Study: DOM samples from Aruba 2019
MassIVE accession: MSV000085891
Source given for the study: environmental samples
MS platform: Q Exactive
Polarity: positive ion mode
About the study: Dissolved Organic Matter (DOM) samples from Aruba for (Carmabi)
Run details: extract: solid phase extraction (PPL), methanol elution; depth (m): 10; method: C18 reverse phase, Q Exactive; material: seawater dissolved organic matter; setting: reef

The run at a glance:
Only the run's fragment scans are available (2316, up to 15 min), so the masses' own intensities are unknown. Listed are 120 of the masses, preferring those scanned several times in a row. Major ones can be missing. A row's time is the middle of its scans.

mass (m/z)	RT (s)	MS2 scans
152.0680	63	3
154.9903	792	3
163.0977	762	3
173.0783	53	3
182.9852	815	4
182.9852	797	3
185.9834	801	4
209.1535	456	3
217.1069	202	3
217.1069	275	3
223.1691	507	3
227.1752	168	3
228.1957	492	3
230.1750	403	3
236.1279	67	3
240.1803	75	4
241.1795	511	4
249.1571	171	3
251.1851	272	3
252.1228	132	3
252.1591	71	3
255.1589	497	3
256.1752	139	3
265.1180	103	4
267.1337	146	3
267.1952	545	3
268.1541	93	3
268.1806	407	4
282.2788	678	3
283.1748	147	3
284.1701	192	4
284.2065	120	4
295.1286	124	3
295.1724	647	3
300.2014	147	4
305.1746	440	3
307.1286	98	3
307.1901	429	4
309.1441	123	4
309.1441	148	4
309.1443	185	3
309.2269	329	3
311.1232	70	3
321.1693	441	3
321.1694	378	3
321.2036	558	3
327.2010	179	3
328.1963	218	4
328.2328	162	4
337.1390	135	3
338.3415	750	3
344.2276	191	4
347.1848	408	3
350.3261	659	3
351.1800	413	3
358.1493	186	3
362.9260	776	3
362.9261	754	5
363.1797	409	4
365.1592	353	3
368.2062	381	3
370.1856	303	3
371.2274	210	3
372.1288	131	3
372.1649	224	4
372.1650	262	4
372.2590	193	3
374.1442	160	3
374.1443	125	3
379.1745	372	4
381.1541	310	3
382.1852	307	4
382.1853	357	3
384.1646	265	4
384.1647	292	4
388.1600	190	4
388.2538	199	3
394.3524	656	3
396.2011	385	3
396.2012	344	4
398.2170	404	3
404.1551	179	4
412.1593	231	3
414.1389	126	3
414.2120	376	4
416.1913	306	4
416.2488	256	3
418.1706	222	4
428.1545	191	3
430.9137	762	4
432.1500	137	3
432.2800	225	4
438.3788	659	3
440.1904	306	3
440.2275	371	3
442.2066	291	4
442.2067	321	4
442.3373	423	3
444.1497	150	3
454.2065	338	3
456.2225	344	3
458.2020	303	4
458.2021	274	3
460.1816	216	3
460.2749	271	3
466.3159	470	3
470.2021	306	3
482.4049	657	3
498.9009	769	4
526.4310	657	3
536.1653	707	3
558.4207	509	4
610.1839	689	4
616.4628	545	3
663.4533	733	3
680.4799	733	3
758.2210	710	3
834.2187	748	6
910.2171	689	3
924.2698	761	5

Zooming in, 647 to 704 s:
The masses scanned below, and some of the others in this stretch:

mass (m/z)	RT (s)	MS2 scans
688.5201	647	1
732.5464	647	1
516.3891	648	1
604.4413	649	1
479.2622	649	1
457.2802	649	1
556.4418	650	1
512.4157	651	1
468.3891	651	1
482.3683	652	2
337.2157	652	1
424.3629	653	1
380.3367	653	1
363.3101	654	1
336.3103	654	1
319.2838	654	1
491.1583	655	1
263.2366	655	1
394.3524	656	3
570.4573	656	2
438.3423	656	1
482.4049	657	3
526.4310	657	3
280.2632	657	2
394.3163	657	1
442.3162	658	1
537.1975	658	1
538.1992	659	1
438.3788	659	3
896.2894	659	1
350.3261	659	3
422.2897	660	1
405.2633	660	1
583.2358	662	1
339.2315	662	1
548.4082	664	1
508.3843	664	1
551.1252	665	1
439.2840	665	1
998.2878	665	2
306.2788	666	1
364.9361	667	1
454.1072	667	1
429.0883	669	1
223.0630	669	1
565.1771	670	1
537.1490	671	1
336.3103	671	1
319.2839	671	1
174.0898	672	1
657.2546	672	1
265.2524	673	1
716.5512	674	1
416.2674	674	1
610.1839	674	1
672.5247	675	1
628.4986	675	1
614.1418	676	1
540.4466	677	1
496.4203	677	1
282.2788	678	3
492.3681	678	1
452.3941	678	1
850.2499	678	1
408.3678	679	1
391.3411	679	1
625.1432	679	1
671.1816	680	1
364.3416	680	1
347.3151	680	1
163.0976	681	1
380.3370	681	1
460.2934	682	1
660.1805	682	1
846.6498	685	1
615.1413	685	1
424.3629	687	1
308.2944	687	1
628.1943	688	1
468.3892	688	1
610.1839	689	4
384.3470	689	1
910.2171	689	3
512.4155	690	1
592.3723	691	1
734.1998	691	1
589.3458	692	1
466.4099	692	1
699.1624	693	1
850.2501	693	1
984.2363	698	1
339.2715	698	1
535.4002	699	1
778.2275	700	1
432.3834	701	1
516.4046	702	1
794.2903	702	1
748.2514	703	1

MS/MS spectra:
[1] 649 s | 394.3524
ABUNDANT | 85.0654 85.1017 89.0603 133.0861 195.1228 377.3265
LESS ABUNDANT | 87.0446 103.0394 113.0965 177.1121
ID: Likely formula C21H44O5 ([M+NH4]+, ion C21H48NO5+). Estimated probability 0.98. Likely class: Organooxygen compounds.
Candidates for C21H44O5 [M+NH4]+, with the chance of each: 39% 2-[2-[2-(2-tridecoxyethoxy)ethoxy]ethoxy]ethanol, CCCCCCCCCCCCCOCCOCCOCCOCCO; 11% 2-[2-[2-[2-(11-methyldodecoxy)ethoxy]ethoxy]ethoxy]ethanol, CC(C)CCCCCCCCCCOCCOCCOCCOCCO; 3% CCCCCCCCCC(C)CCOCCOCCOCCOCCO (in silico); 47% none of these
Fragment ions: 85.0654 C5H9O+; 85.1017 C6H13+; 87.0446 C4H7O2+; 103.0394 C4H7O3+; 113.0965 C7H13O+; 195.1228 C8H19O5+; 377.3265 C21H45O5+ (loss of NH3)

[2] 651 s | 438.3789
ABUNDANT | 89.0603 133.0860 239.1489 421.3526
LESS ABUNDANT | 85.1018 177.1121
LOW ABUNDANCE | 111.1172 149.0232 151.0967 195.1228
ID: Likely formula C23H48O6 ([M+NH4]+, ion C23H52NO6+). Estimated probability 0.99. Likely class: Organooxygen compounds.
Fragment ions: 85.1018 C6H13+; 151.0967 C6H15O4+; 195.1228 C8H19O5+; 239.1489 C10H23O6+; 421.3526 C23H49O6+ (loss of NH3)

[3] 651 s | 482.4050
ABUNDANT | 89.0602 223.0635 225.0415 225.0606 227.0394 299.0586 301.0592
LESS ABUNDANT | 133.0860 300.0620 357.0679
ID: Likely formula C25H52O7 ([M+NH4]+, ion C25H56NO7+). Much of the strong signal is not assigned to this ion.

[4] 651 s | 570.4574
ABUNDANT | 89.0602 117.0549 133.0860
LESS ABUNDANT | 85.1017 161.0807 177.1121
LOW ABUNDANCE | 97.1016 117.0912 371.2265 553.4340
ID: Tentatively CCCCCCCCCCCCCOCCOCCOCCOCCOCCOCCOCCOCCO or a related isomer (C29H60O9, [M+NH4]+). Estimated probability 0.63. Likely class: Organooxygen compounds.
Fragment ions: 85.1017 C6H13+; 89.0602 C4H9O2+; 117.0549 C5H9O3+; 117.0912 C6H13O2+; 133.0860 C6H13O3+; 161.0807 C7H13O4+; 177.1121 C8H17O4+

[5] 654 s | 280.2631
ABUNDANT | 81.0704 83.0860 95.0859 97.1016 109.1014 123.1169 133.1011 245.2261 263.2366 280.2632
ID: Ion formula C18H34NO+; adduct and structure open. Estimated probability 0.99. Likely class: Fatty Acyls.
Fragment ions: 81.0704 C6H9+; 83.0860 C6H11+; 95.0859 C7H11+; 97.1016 C7H13+; 109.1014 C8H13+; 123.1169 C9H15+; 133.1011 C10H13+; 245.2261 C18H29+ (loss of H2O + NH3); 263.2366 C18H31O+ (loss of NH3); 280.2632 C18H34NO+ (precursor)

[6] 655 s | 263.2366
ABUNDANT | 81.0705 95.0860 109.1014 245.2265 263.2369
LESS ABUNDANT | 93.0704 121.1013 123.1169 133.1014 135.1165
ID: Ion formula C18H31O+; adduct and structure open. Estimated probability 1.00. Likely class: Fatty Acyls.
Fragment ions: 81.0705 C6H9+; 93.0704 C7H9+; 95.0860 C7H11+; 109.1014 C8H13+; 121.1013 C9H13+; 123.1169 C9H15+; 133.1014 C10H13+; 135.1165 C10H15+; 245.2265 C18H29+ (loss of H2O); 263.2369 C18H31O+ (precursor)

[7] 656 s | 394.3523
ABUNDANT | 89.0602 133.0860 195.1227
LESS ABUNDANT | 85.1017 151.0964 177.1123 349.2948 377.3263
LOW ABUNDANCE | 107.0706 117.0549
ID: Likely formula C21H44O5 ([M+NH4]+, ion C21H48NO5+). Estimated probability 0.95. Likely class: Organooxygen compounds.
Candidates for C21H44O5 [M+NH4]+, with the chance of each: 13% 2-[2-[2-(2-tridecoxyethoxy)ethoxy]ethoxy]ethanol, CCCCCCCCCCCCCOCCOCCOCCOCCO; 6% 2-[2-[2-(2-tridecan-7-yloxyethoxy)ethoxy]ethoxy]ethanol, CCCCCCC(CCCCCC)OCCOCCOCCOCCO; 4% CCCCCCCCCCCC(C)OCCOCCOCCOCCO (in silico); 77% none of these
Fragment ions: 85.1017 C6H13+; 107.0706 C4H11O3+; 117.0549 C5H9O3+; 151.0964 C6H15O4+; 195.1227 C8H19O5+; 349.2948 C19H41O5+ (loss of C2H7N); 377.3263 C21H45O5+ (loss of NH3)

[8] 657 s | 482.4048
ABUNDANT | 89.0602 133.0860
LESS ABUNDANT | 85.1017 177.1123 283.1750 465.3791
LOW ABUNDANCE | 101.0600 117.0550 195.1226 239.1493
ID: Likely formula C25H52O7 ([M+NH4]+, ion C25H56NO7+). Estimated probability 0.99. Likely class: Organooxygen compounds.
Fragment ions: 85.1017 C6H13+; 101.0600 C5H9O2+; 239.1493 C10H23O6+; 283.1750 C12H27O7+; 465.3791 C25H53O7+ (loss of NH3)

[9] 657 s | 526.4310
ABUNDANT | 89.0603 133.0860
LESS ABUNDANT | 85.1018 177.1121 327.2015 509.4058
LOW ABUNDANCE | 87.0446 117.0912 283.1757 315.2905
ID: Likely formula C27H56O8 ([M+NH4]+, ion C27H60NO8+). Estimated probability 0.96. Likely class: Organooxygen compounds.
Candidates for C27H56O8 [M+NH4]+, with the chance of each: 19% CCCCCCCCCCCCCOCCOCCOCCOCCOCCOCCOCCO; 10% CCCCCCCCCCCC(C)OCCOCCOCCOCCOCCOCCOCCO (in silico); 71% none of these
Fragment ions: 85.1018 C6H13+; 87.0446 C4H7O2+; 117.0912 C6H13O2+; 327.2015 C14H31O8+; 509.4058 C27H57O8+ (loss of NH3)

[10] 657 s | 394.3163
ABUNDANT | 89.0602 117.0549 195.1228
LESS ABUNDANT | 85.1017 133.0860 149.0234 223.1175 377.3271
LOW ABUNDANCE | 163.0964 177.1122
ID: Likely formula C20H40O6 ([M+NH4]+, ion C20H44NO6+). Estimated probability 0.99. Likely class: Carboxylic acids and derivatives.
Candidates for C20H40O6 [M+NH4]+, with the chance of each: 12% CCCCCCCCCCCOCCOCCOCCOCC(=O)OC (in silico); 88% none of these
Fragment ions: 85.1017 C6H13+; 89.0602 C4H9O2+; 117.0549 C5H9O3+; 133.0860 C6H13O3+; 163.0964 C7H15O4+; 177.1122 C8H17O4+; 195.1228 C8H19O5+; 223.1175 C9H19O6+

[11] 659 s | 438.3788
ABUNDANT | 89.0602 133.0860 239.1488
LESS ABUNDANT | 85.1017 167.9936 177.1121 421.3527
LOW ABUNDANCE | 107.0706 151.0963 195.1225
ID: Likely formula C23H48O6 ([M+NH4]+, ion C23H52NO6+). Estimated probability 0.98. Likely class: Organooxygen compounds.
Fragment ions: 85.1017 C6H13+; 151.0963 C6H15O4+; 239.1488 C10H23O6+; 421.3527 C23H49O6+ (loss of NH3)

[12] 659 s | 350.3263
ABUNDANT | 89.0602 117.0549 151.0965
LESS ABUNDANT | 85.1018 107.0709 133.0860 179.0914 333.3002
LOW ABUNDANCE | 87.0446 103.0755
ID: Likely formula C19H40O4 ([M+NH4]+, ion C19H44NO4+). Estimated probability 0.99. Likely class: Organooxygen compounds.
Candidates for C19H40O4 [M+NH4]+, with the chance of each: 48% 2-[2-(2-tridecoxyethoxy)ethoxy]ethanol, CCCCCCCCCCCCCOCCOCCOCCO; 52% none of these
Fragment ions: 85.1018 C6H13+; 87.0446 C4H7O2+; 107.0709 C4H11O3+; 117.0549 C5H9O3+; 151.0965 C6H15O4+; 333.3002 C19H41O4+ (loss of NH3)

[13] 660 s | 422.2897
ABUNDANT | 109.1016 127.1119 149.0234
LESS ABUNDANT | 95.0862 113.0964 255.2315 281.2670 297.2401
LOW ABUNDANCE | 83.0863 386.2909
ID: Best ion formula, uncertain: C24H40NO5+. Estimated probability 0.86.
Fragment ions: 83.0863 C6H11+; 95.0862 C7H11+; 109.1016 C8H13+; 113.0964 C7H13O+; 127.1119 C8H15O+; 149.0234 C8H5O3+; 255.2315 C16H31O2+

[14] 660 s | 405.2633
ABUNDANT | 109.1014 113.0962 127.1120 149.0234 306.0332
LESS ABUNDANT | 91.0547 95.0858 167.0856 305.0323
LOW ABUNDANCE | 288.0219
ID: Likely formula C24H36O5 ([M+H]+, ion C24H37O5+). Estimated probability 0.93. Likely class: Benzene and substituted derivatives.
Fragment ions: 91.0547 C7H7+; 95.0858 C7H11+; 109.1014 C8H13+; 113.0962 C7H13O+; 127.1120 C8H15O+; 149.0234 C8H5O3+; 167.0856 C13H11+

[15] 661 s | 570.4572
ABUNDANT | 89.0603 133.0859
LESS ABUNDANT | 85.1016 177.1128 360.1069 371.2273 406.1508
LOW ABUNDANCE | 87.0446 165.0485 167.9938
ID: Likely formula C29H60O9 ([M+NH4]+, ion C29H64NO9+). Estimated probability 0.92. Likely class: Organooxygen compounds.
Candidates for C29H60O9 [M+NH4]+, with the chance of each: 26% CCCCCCCCCCCC(C)OCCOCCOCCOCCOCCOCCOCCOCCO; 14% CCCCCCCCCCCCCOCCOCCOCCOCCOCCOCCOCCOCCO; 4% CCCCCCCCCCC(CC)OCCOCCOCCOCCOCCOCCOCCOCCO (in silico); 3% CCCCCCC(CCCCCC)OCCOCCOCCOCCOCCOCCOCCOCCO (in silico); 53% none of these
Fragment ions: 85.1016 C6H13+; 87.0446 C4H7O2+; 89.0603 C4H9O2+; 133.0859 C6H13O3+; 177.1128 C8H17O4+; 371.2273 C16H35O9+

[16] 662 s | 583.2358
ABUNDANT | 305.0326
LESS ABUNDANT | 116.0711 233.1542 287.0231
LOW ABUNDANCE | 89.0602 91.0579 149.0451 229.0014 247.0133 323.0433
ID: Fragments with one fitting formula: 116.0711 C5H10NO2+, 89.0602 C4H9O2+. No formula scored well. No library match.

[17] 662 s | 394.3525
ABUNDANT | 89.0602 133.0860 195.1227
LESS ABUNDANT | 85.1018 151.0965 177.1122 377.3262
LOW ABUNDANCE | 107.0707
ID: Likely formula C21H44O5 ([M+NH4]+, ion C21H48NO5+). Estimated probability 0.96. Likely class: Organooxygen compounds.
Candidates for C21H44O5 [M+NH4]+, with the chance of each: 13% 2-[2-[2-(2-tridecoxyethoxy)ethoxy]ethoxy]ethanol, CCCCCCCCCCCCCOCCOCCOCCOCCO; 6% 2-[2-[2-(2-tridecan-7-yloxyethoxy)ethoxy]ethoxy]ethanol, CCCCCCC(CCCCCC)OCCOCCOCCOCCO; 4% CCCCCCCCCCCC(C)OCCOCCOCCOCCO (in silico); 77% none of these
Fragment ions: 85.1018 C6H13+; 107.0707 C4H11O3+; 151.0965 C6H15O4+; 195.1227 C8H19O5+; 377.3262 C21H45O5+ (loss of NH3)

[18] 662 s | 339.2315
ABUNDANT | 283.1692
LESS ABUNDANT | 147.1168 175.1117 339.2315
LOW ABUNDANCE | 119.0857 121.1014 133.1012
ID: Ion formula C23H31O2+; adduct and structure open. Estimated probability 0.92.
Fragment ions: 121.1014 C9H13+; 133.1012 C10H13+; 147.1168 C11H15+; 175.1117 C12H15O+; 283.1692 C19H23O2+ (loss of C4H8); 339.2315 C23H31O2+ (precursor)

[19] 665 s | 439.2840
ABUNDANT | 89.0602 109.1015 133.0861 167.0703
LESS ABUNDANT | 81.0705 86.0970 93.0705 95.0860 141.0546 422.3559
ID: Fragments with one fitting formula: 141.0546 C7H9O3+, 133.0861 C6H13O3+, 109.1015 C8H13+, 95.0860 C7H11+, 89.0602 C4H9O2+. Often a marker: 133.0861 (polyethylene glycol unit), 89.0602 (polyethylene glycol unit); isomers are possible. No formula scored well. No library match.

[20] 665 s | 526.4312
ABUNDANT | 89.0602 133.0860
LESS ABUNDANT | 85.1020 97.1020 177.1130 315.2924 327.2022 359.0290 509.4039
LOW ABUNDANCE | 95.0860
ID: Likely formula C27H56O8 ([M+NH4]+, ion C27H60NO8+). Estimated probability 0.94. Likely class: Organooxygen compounds.
Candidates for C27H56O8 [M+NH4]+, with the chance of each: 19% CCCCCCCCCCCCCOCCOCCOCCOCCOCCOCCOCCO; 10% CCCCCCCCCCCC(C)OCCOCCOCCOCCOCCOCCOCCO (in silico); 71% none of these
Fragment ions: 85.1020 C6H13+; 95.0860 C7H11+; 97.1020 C7H13+; 327.2022 C14H31O8+; 509.4039 C27H57O8+ (loss of NH3)

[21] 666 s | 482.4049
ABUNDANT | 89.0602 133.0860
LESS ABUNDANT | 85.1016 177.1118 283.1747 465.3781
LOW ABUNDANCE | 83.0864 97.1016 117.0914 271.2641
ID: Likely formula C25H52O7 ([M+NH4]+, ion C25H56NO7+). Estimated probability 0.98. Likely class: Organooxygen compounds.
Fragment ions: 85.1016 C6H13+; 117.0914 C6H13O2+; 283.1747 C12H27O7+; 465.3781 C25H53O7+ (loss of NH3)

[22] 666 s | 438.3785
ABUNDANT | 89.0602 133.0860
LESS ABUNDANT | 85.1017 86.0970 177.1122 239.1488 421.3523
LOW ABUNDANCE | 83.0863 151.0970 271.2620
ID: Likely formula C23H48O6 ([M+NH4]+, ion C23H52NO6+). Estimated probability 0.98. Likely class: Organooxygen compounds.
Fragment ions: 85.1017 C6H13+; 151.0970 C6H15O4+; 239.1488 C10H23O6+; 421.3523 C23H49O6+ (loss of NH3)

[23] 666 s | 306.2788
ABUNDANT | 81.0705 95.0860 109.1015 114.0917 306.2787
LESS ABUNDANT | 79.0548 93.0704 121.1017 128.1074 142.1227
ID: Tentatively the lipid FA 18:3 amide of dimethylamine (C20H35NO, [M+H]+). Estimated probability 0.56.
Fragment ions: 79.0548 C6H7+; 81.0705 C6H9+; 93.0704 C7H9+; 95.0860 C7H11+; 109.1015 C8H13+; 114.0917 C6H12NO+; 121.1017 C9H13+; 128.1074 C7H14NO+; 142.1227 C8H16NO+; 306.2787 C20H36NO+ (precursor)

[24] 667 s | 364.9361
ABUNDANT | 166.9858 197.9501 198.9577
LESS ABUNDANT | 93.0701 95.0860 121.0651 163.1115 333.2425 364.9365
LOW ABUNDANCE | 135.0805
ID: Fragments with one fitting formula: 163.1115 C11H15O+, 135.0805 C9H11O+, 121.0651 C8H9O+, 95.0860 C7H11+, 93.0701 C7H9+. No formula scored well. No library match.

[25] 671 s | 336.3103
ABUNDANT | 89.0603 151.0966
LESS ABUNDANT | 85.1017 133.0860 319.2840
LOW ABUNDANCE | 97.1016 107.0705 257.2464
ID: [M+NH4]+ of C18H38O4; probably Triethylene Glycol Monododecyl Ether, CCCCCCCCCCCCOCCOCCOCCO or a near isomer. Estimated probability 0.72. Likely class: Organooxygen compounds.
Fragment ions: 85.1017 C6H13+; 107.0705 C4H11O3+; 151.0966 C6H15O4+; 319.2840 C18H39O4+ (loss of NH3)

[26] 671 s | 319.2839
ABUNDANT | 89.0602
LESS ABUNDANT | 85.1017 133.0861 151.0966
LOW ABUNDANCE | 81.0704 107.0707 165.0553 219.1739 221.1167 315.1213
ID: Elutes with scan 25, and together they fit one molecule, C18H38O4, as [M+NH4]+ there and [M+H]+ here. Formula C18H38O4, ion [M+H]+. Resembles Triethylene Glycol Monododecyl Ether (C(COCCOCCCCCCCCCCCC)OCCO) but not peak for peak; possibly an isomer. Branching and double-bond position are not determined by this spectrum.
Fragment ions: 85.1017 C6H13+; 107.0707 C4H11O3+; 151.0966 C6H15O4+

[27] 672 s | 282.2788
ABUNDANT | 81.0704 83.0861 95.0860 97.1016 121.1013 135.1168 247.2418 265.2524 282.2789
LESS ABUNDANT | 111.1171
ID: Ion formula C18H36NO+; adduct and structure open. Estimated probability 1.00. Likely class: Fatty Acyls.
Fragment ions: 81.0704 C6H9+; 83.0861 C6H11+; 95.0860 C7H11+; 97.1016 C7H13+; 111.1171 C8H15+; 121.1013 C9H13+; 135.1168 C10H15+; 247.2418 C18H31+ (loss of H2O + NH3); 265.2524 C18H33O+ (loss of NH3); 282.2789 C18H36NO+ (precursor)

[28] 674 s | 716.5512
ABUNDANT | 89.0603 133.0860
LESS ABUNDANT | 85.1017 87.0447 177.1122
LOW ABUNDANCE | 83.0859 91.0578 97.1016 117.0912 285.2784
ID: Tentatively CCCCCCCCCCCCCCOCCOCCOCCOCCOCCOCCOCCOCCOCCOCCOCCO or a related isomer (C36H74O12, [M+NH4]+). Estimated probability 0.69. Likely class: Organooxygen compounds.
Fragment ions: 83.0859 C6H11+; 85.1017 C6H13+; 87.0447 C4H7O2+; 89.0603 C4H9O2+; 97.1016 C7H13+; 117.0912 C6H13O2+; 133.0860 C6H13O3+; 177.1122 C8H17O4+; 285.2784 C18H37O2+

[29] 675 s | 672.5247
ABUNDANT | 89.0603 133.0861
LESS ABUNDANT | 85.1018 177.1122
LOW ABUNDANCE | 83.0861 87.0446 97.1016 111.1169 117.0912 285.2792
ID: Likely formula C34H70O11 ([M+NH4]+, ion C34H74NO11+). Estimated probability 0.90. Likely class: Organooxygen compounds.
Candidates for C34H70O11 [M+NH4]+, with the chance of each: 28% CCCCCCCCCCCCCCOCCOCCOCCOCCOCCOCCOCCOCCOCCOCCO; 5% CCCCCCCCCCCCC(C)OCCOCCOCCOCCOCCOCCOCCOCCOCCOCCO (in silico); 67% none of these
Fragment ions: 85.1018 C6H13+; 87.0446 C4H7O2+; 89.0603 C4H9O2+; 97.1016 C7H13+; 117.0912 C6H13O2+; 133.0861 C6H13O3+; 177.1122 C8H17O4+; 285.2792 C18H37O2+

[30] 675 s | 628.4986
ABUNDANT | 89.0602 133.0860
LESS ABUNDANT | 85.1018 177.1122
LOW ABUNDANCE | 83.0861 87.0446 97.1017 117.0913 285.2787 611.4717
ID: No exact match. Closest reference: Polidocanol, CCCCCCCCCCCCOCCOCCOCCOCCOCCOCCOCCOCCOCCO ([M+NH4]+ 600.4681), shifted by +28.0313 (+C2H4). Likely C32H66O10, observed as [M+NH4]+. Suggests C2H4 more (chain two carbons longer, or two methyls). The link is tentative.
Fragment ions: 83.0861 C6H11+; 85.1018 C6H13+; 87.0446 C4H7O2+; 89.0602 C4H9O2+; 97.1017 C7H13+; 117.0913 C6H13O2+; 133.0860 C6H13O3+; 177.1122 C8H17O4+; 285.2787 C18H37O2+; 611.4717 C32H67O10+ (loss of NH3)

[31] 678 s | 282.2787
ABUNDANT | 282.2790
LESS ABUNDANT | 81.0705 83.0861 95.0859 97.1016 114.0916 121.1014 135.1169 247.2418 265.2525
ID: C18H35NO, seen as [M+H]+: FA 18:1 amide. Compound class: fatty acid amide.
Fragment ions: 81.0705 C6H9+; 83.0861 C6H11+; 95.0859 C7H11+; 97.1016 C7H13+; 114.0916 C6H12NO+; 121.1014 C9H13+; 135.1169 C10H15+; 247.2418 C18H31+ (loss of H2O + NH3); 265.2525 C18H33O+ (loss of NH3); 282.2790 C18H36NO+ (precursor)

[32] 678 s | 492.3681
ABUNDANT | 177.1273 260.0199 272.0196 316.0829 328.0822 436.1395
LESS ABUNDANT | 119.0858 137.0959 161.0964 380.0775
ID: Best ion formula, uncertain: C29H50NO5+.

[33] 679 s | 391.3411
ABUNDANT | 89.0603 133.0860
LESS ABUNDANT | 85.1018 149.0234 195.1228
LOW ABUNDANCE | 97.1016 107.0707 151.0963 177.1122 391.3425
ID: [M+H]+ of C22H46O5; probably 2-[2-[2-(2-tetradecoxyethoxy)ethoxy]ethoxy]ethanol, CCCCCCCCCCCCCCOCCOCCOCCOCCO or a near isomer. Estimated probability 0.71. Likely class: Organooxygen compounds.
Fragment ions: 85.1018 C6H13+; 107.0707 C4H11O3+; 151.0963 C6H15O4+; 195.1228 C8H19O5+; 391.3425 C22H47O5+ (precursor)

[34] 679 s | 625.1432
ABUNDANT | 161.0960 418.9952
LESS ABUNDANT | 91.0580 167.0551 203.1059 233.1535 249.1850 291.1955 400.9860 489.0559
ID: Fragments with one fitting formula: 161.0960 C11H13O+. No formula scored well. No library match.

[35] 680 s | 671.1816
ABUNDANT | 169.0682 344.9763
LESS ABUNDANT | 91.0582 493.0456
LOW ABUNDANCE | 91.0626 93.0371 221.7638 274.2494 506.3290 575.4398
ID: No formula scored well. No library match.

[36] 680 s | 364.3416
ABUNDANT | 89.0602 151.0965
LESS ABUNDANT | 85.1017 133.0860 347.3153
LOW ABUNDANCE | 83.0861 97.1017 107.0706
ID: Tentatively 2-[2-(2-tetradecoxyethoxy)ethoxy]ethanol, CCCCCCCCCCCCCCOCCOCCOCCO or a related isomer (C20H42O4, [M+NH4]+). Estimated probability 0.61. Likely class: Organooxygen compounds.
Fragment ions: 85.1017 C6H13+; 107.0706 C4H11O3+; 151.0965 C6H15O4+; 347.3153 C20H43O4+ (loss of NH3)

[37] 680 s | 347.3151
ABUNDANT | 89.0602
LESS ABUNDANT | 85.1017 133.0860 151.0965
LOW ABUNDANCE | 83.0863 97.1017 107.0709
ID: Appears at about the same time as scan 36, and the two masses fit one molecule, C20H42O4, as [M+NH4]+ there and [M+H]+ here. That would make the ion C20H43O4+.
Fragment ions: 85.1017 C6H13+; 151.0965 C6H15O4+

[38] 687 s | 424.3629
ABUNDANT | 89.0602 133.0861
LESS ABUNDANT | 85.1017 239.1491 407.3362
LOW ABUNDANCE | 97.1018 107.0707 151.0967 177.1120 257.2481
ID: [M+NH4]+ of C22H46O6: Laureth-5, CCCCCCCCCCCCOCCOCCOCCOCCOCCO, or an isomer much like it. Estimated probability 0.95. Likely class: Organooxygen compounds.
Candidates for C22H46O6 [M+NH4]+, with the chance of each: 41% Laureth-5, CCCCCCCCCCCCOCCOCCOCCOCCOCCO; 59% none of these
Fragment ions: 85.1017 C6H13+; 239.1491 C10H23O6+; 407.3362 C22H47O6+ (loss of NH3)

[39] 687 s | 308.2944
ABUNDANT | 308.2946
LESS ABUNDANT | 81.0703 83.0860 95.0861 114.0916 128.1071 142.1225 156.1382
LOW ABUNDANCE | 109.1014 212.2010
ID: Likely formula C20H37NO ([M+H]+, ion C20H38NO+). Estimated probability 0.75. Likely class: Fatty Acyls.
Fragment ions: 81.0703 C6H9+; 83.0860 C6H11+; 95.0861 C7H11+; 109.1014 C8H13+; 114.0916 C6H12NO+; 128.1071 C7H14NO+; 142.1225 C8H16NO+; 156.1382 C9H18NO+; 212.2010 C13H26NO+ (loss of C7H12); 308.2946 C20H38NO+ (precursor)

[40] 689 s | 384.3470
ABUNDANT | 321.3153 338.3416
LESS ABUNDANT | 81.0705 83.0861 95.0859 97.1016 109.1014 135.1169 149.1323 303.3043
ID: Likely formula C23H45NO3 ([M+H]+, ion C23H46NO3+). Estimated probability 0.98.
Candidates for C23H45NO3 [M+H]+, with the chance of each: 14% 23-amino-23-oxotricosanoic acid, NC(=O)CCCCCCCCCCCCCCCCCCCCCC(=O)O; 86% none of these
Fragment ions: 81.0705 C6H9+; 83.0861 C6H11+; 95.0859 C7H11+; 97.1016 C7H13+; 109.1014 C8H13+; 135.1169 C10H15+; 149.1323 C11H17+; 303.3043 C22H39+; 321.3153 C22H41O+ (loss of CH5NO2); 338.3416 C22H44NO+ (loss of CH2O2)

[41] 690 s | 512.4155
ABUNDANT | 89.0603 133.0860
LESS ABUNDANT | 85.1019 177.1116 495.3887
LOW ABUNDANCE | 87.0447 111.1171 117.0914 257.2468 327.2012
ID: Likely formula C26H54O8 ([M+NH4]+, ion C26H58NO8+). Estimated probability 0.99. Likely class: Organooxygen compounds.
Fragment ions: 85.1019 C6H13+; 87.0447 C4H7O2+; 89.0603 C4H9O2+; 111.1171 C8H15+; 117.0914 C6H13O2+; 133.0860 C6H13O3+; 177.1116 C8H17O4+; 257.2468 C16H33O2+; 327.2012 C14H31O8+; 495.3887 C26H55O8+ (loss of NH3)

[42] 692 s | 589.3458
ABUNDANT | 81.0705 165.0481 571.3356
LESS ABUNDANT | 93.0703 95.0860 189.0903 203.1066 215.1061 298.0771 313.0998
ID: Losses from the precursor: H2O to 571.3356. Fragments with one fitting formula: 95.0860 C7H11+, 93.0703 C7H9+. No formula scored well. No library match.

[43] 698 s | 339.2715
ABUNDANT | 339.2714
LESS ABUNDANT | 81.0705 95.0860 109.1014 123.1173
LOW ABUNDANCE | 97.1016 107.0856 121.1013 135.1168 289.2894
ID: Fragments with one fitting formula: 135.1168 C10H15+, 123.1173 C9H15+, 121.1013 C9H13+, 109.1014 C8H13+, 107.0856 C8H11+, 97.1016 C7H13+, 95.0860 C7H11+. No formula scored well. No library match.

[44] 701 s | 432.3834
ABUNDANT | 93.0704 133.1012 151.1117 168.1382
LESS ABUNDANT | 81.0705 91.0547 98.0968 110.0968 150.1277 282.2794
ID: Likely formula C28H49NO2 ([M+H]+, ion C28H50NO2+). Estimated probability 0.77.
Fragment ions: 81.0705 C6H9+; 91.0547 C7H7+; 93.0704 C7H9+; 98.0968 C6H12N+; 110.0968 C7H12N+; 133.1012 C10H13+; 150.1277 C10H16N+; 151.1117 C10H15O+; 168.1382 C10H18NO+; 282.2794 C18H36NO+

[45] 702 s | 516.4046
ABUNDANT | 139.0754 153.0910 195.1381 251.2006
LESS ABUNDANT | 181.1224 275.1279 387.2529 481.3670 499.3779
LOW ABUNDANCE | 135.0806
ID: Best ion formula, uncertain: C32H54NO4+. Estimated probability 0.83.
Fragment ions: 135.0806 C9H11O+; 139.0754 C8H11O2+; 153.0910 C9H13O2+; 181.1224 C11H17O2+; 195.1381 C12H19O2+; 251.2006 C16H27O2+; 275.1279 C16H19O4+; 387.2529 C24H35O4+; 481.3670 C32H49O3+ (loss of H2O + NH3); 499.3779 C32H51O4+ (loss of NH3)

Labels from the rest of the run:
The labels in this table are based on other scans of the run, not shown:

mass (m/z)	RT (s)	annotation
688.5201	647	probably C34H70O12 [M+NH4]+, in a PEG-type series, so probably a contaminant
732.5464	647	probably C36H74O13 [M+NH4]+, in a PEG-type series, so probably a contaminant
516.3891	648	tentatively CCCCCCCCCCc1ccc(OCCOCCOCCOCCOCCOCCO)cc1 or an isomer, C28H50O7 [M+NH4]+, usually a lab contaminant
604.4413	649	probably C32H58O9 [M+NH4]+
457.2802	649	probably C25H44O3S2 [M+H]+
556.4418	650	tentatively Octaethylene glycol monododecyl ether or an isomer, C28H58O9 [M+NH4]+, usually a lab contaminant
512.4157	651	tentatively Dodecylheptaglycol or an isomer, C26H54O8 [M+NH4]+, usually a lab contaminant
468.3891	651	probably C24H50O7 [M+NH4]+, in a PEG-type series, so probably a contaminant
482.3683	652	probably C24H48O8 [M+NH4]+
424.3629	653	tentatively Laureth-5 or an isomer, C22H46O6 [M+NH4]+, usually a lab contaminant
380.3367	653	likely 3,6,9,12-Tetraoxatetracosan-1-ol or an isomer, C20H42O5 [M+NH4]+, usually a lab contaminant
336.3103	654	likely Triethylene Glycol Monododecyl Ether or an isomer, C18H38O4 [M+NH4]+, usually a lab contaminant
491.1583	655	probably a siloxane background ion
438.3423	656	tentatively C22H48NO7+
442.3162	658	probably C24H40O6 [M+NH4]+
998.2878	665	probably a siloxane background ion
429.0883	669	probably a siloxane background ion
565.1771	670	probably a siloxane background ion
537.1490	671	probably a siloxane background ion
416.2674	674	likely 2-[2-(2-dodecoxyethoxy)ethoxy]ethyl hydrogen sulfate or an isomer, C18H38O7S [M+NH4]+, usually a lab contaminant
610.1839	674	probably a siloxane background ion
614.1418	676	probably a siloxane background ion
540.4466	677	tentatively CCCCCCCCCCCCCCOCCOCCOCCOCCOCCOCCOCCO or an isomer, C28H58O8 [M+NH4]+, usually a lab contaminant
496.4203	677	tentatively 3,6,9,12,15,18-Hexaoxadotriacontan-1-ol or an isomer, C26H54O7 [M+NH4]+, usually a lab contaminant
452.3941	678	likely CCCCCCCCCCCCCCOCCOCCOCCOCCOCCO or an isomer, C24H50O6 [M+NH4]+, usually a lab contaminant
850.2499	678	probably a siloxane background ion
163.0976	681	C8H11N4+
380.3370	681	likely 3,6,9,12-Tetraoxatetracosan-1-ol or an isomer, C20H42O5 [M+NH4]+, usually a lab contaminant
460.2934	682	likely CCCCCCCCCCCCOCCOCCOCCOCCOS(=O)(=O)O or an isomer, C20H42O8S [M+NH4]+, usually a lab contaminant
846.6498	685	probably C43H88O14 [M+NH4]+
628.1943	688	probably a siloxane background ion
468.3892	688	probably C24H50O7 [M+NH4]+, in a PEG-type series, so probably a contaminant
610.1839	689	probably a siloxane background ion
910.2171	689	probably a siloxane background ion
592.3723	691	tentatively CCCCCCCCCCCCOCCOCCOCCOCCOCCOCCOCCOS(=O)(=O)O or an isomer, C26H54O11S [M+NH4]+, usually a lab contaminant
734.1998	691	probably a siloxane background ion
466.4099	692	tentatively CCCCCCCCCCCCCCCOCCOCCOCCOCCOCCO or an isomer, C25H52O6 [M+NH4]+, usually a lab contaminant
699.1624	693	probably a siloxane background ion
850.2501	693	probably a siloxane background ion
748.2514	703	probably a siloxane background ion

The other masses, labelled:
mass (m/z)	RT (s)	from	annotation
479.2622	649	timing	probably [M+Na]+ of the molecule that gives 457.2802 (C25H44O3S2)
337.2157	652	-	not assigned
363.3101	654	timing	probably [M+H]+ of the molecule that gives 380.3367 (likely 3,6,9,12-Tetraoxatetracosan-1-ol or an isomer), usually a lab contaminant
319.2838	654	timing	probably [M+H]+ of the molecule that gives 336.3103 (likely Triethylene Glycol Monododecyl Ether or an isomer), usually a lab contaminant
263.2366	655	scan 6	C18H31O+
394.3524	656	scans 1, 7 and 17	probably C21H44O5 [M+NH4]+, in a PEG-type series, so probably a contaminant
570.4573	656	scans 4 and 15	tentatively CCCCCCCCCCCCCOCCOCCOCCOCCOCCOCCOCCOCCO or an isomer, C29H60O9 [M+NH4]+, usually a lab contaminant
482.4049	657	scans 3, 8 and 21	probably C25H52O7 [M+NH4]+ (the spectrum may be mixed), in a PEG-type series, so probably a contaminant
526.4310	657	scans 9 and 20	probably C27H56O8 [M+NH4]+, in a PEG-type series, so probably a contaminant
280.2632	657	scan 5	C18H34NO+
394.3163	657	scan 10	probably C20H40O6 [M+NH4]+
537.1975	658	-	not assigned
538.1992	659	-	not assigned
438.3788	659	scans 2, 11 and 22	probably C23H48O6 [M+NH4]+, in a PEG-type series, so probably a contaminant
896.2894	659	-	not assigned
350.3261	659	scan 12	probably C19H40O4 [M+NH4]+, in a PEG-type series, so probably a contaminant
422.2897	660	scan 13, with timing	probably [M+NH4]+ of the molecule that gives 405.2633 (C24H36O5)
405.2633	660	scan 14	probably C24H36O5 [M+H]+
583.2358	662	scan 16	not assigned
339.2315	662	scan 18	C23H31O2+
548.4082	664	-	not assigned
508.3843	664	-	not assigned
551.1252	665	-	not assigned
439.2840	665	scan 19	not assigned
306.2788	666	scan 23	tentatively FA 18:3 amide of dimethylamine, C20H35NO [M+H]+
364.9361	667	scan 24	not assigned
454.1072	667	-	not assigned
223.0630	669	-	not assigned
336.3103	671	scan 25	likely Triethylene Glycol Monododecyl Ether or an isomer, C18H38O4 [M+NH4]+, usually a lab contaminant
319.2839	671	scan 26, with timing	probably [M+H]+ of the molecule that gives 336.3103 (likely Triethylene Glycol Monododecyl Ether or an isomer), usually a lab contaminant
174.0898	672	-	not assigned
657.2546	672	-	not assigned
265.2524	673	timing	probably [M+H-NH3]+ of the molecule that gives 282.2788 (putatively FA 18:1 amide), usually a lab contaminant
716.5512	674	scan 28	tentatively CCCCCCCCCCCCCCOCCOCCOCCOCCOCCOCCOCCOCCOCCOCCOCCO or an isomer, C36H74O12 [M+NH4]+, usually a lab contaminant
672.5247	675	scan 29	probably C34H70O11 [M+NH4]+, in a PEG-type series, so probably a contaminant
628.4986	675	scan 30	probably C32H66O10 [M+NH4]+, in a PEG-type series, so probably a contaminant
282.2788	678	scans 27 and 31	putatively FA 18:1 amide, C18H35NO [M+H]+, usually a lab contaminant
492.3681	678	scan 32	tentatively C29H50NO5+
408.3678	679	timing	probably [M+NH4]+ of the molecule that gives 391.3411 (C22H46O5), usually a lab contaminant
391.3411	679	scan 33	likely 2-[2-[2-(2-tetradecoxyethoxy)ethoxy]ethoxy]ethanol or an isomer, C22H46O5 [M+H]+, usually a lab contaminant
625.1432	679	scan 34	not assigned
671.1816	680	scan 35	not assigned
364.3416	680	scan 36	tentatively 2-[2-(2-tetradecoxyethoxy)ethoxy]ethanol or an isomer, C20H42O4 [M+NH4]+, usually a lab contaminant
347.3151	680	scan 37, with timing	probably [M+H]+ of the molecule that gives 364.3416 (tentatively 2-[2-(2-tetradecoxyethoxy)ethoxy]ethanol or an isomer), usually a lab contaminant
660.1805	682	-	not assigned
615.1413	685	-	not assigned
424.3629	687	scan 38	Laureth-5 or an isomer, C22H46O6 [M+NH4]+, usually a lab contaminant
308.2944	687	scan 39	probably C20H37NO [M+H]+
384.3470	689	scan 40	probably C23H45NO3 [M+H]+
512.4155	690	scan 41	probably C26H54O8 [M+NH4]+, in a PEG-type series, so probably a contaminant
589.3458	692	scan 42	not assigned
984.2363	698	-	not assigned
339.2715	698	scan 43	not assigned
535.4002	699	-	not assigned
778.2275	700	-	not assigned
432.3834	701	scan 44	probably C28H49NO2 [M+H]+
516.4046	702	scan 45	tentatively C32H54NO4+
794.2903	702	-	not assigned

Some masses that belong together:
- At 649 s, 2 masses probably come from one molecule, C25H44O3S2: 457.2802 [M+H]+ and 479.2622 [M+Na]+.
- At 653 s, 2 masses probably come from one molecule, likely 3,6,9,12-Tetraoxatetracosan-1-ol or an isomer (C20H42O5), usually a lab contaminant: 380.3367 [M+NH4]+ and 363.3101 [M+H]+.
- At 654 s, 2 masses probably come from one molecule, likely Triethylene Glycol Monododecyl Ether or an isomer (C18H38O4), usually a lab contaminant: 336.3103 [M+NH4]+ and 319.2838 [M+H]+.
- At 660 s, 2 masses probably come from one molecule, C24H36O5: 405.2633 [M+H]+ and 422.2897 [M+NH4]+.
- At 671 s, 2 masses probably come from one molecule, likely Triethylene Glycol Monododecyl Ether or an isomer (C18H38O4), usually a lab contaminant: 336.3103 [M+NH4]+ and 319.2839 [M+H]+.
- At 678 s, 2 masses probably come from one molecule, putatively FA 18:1 amide (C18H35NO), usually a lab contaminant: 282.2788 [M+H]+ and 265.2524 [M+H-NH3]+.
- At 679 s, 2 masses probably come from one molecule, likely 2-[2-[2-(2-tetradecoxyethoxy)ethoxy]ethoxy]ethanol or an isomer (C22H46O5), usually a lab contaminant: 391.3411 [M+H]+ and 408.3678 [M+NH4]+.
- At 680 s, 2 masses probably come from one molecule, tentatively 2-[2-(2-tetradecoxyethoxy)ethoxy]ethanol or an isomer (C20H42O4), usually a lab contaminant: 364.3416 [M+NH4]+ and 347.3151 [M+H]+.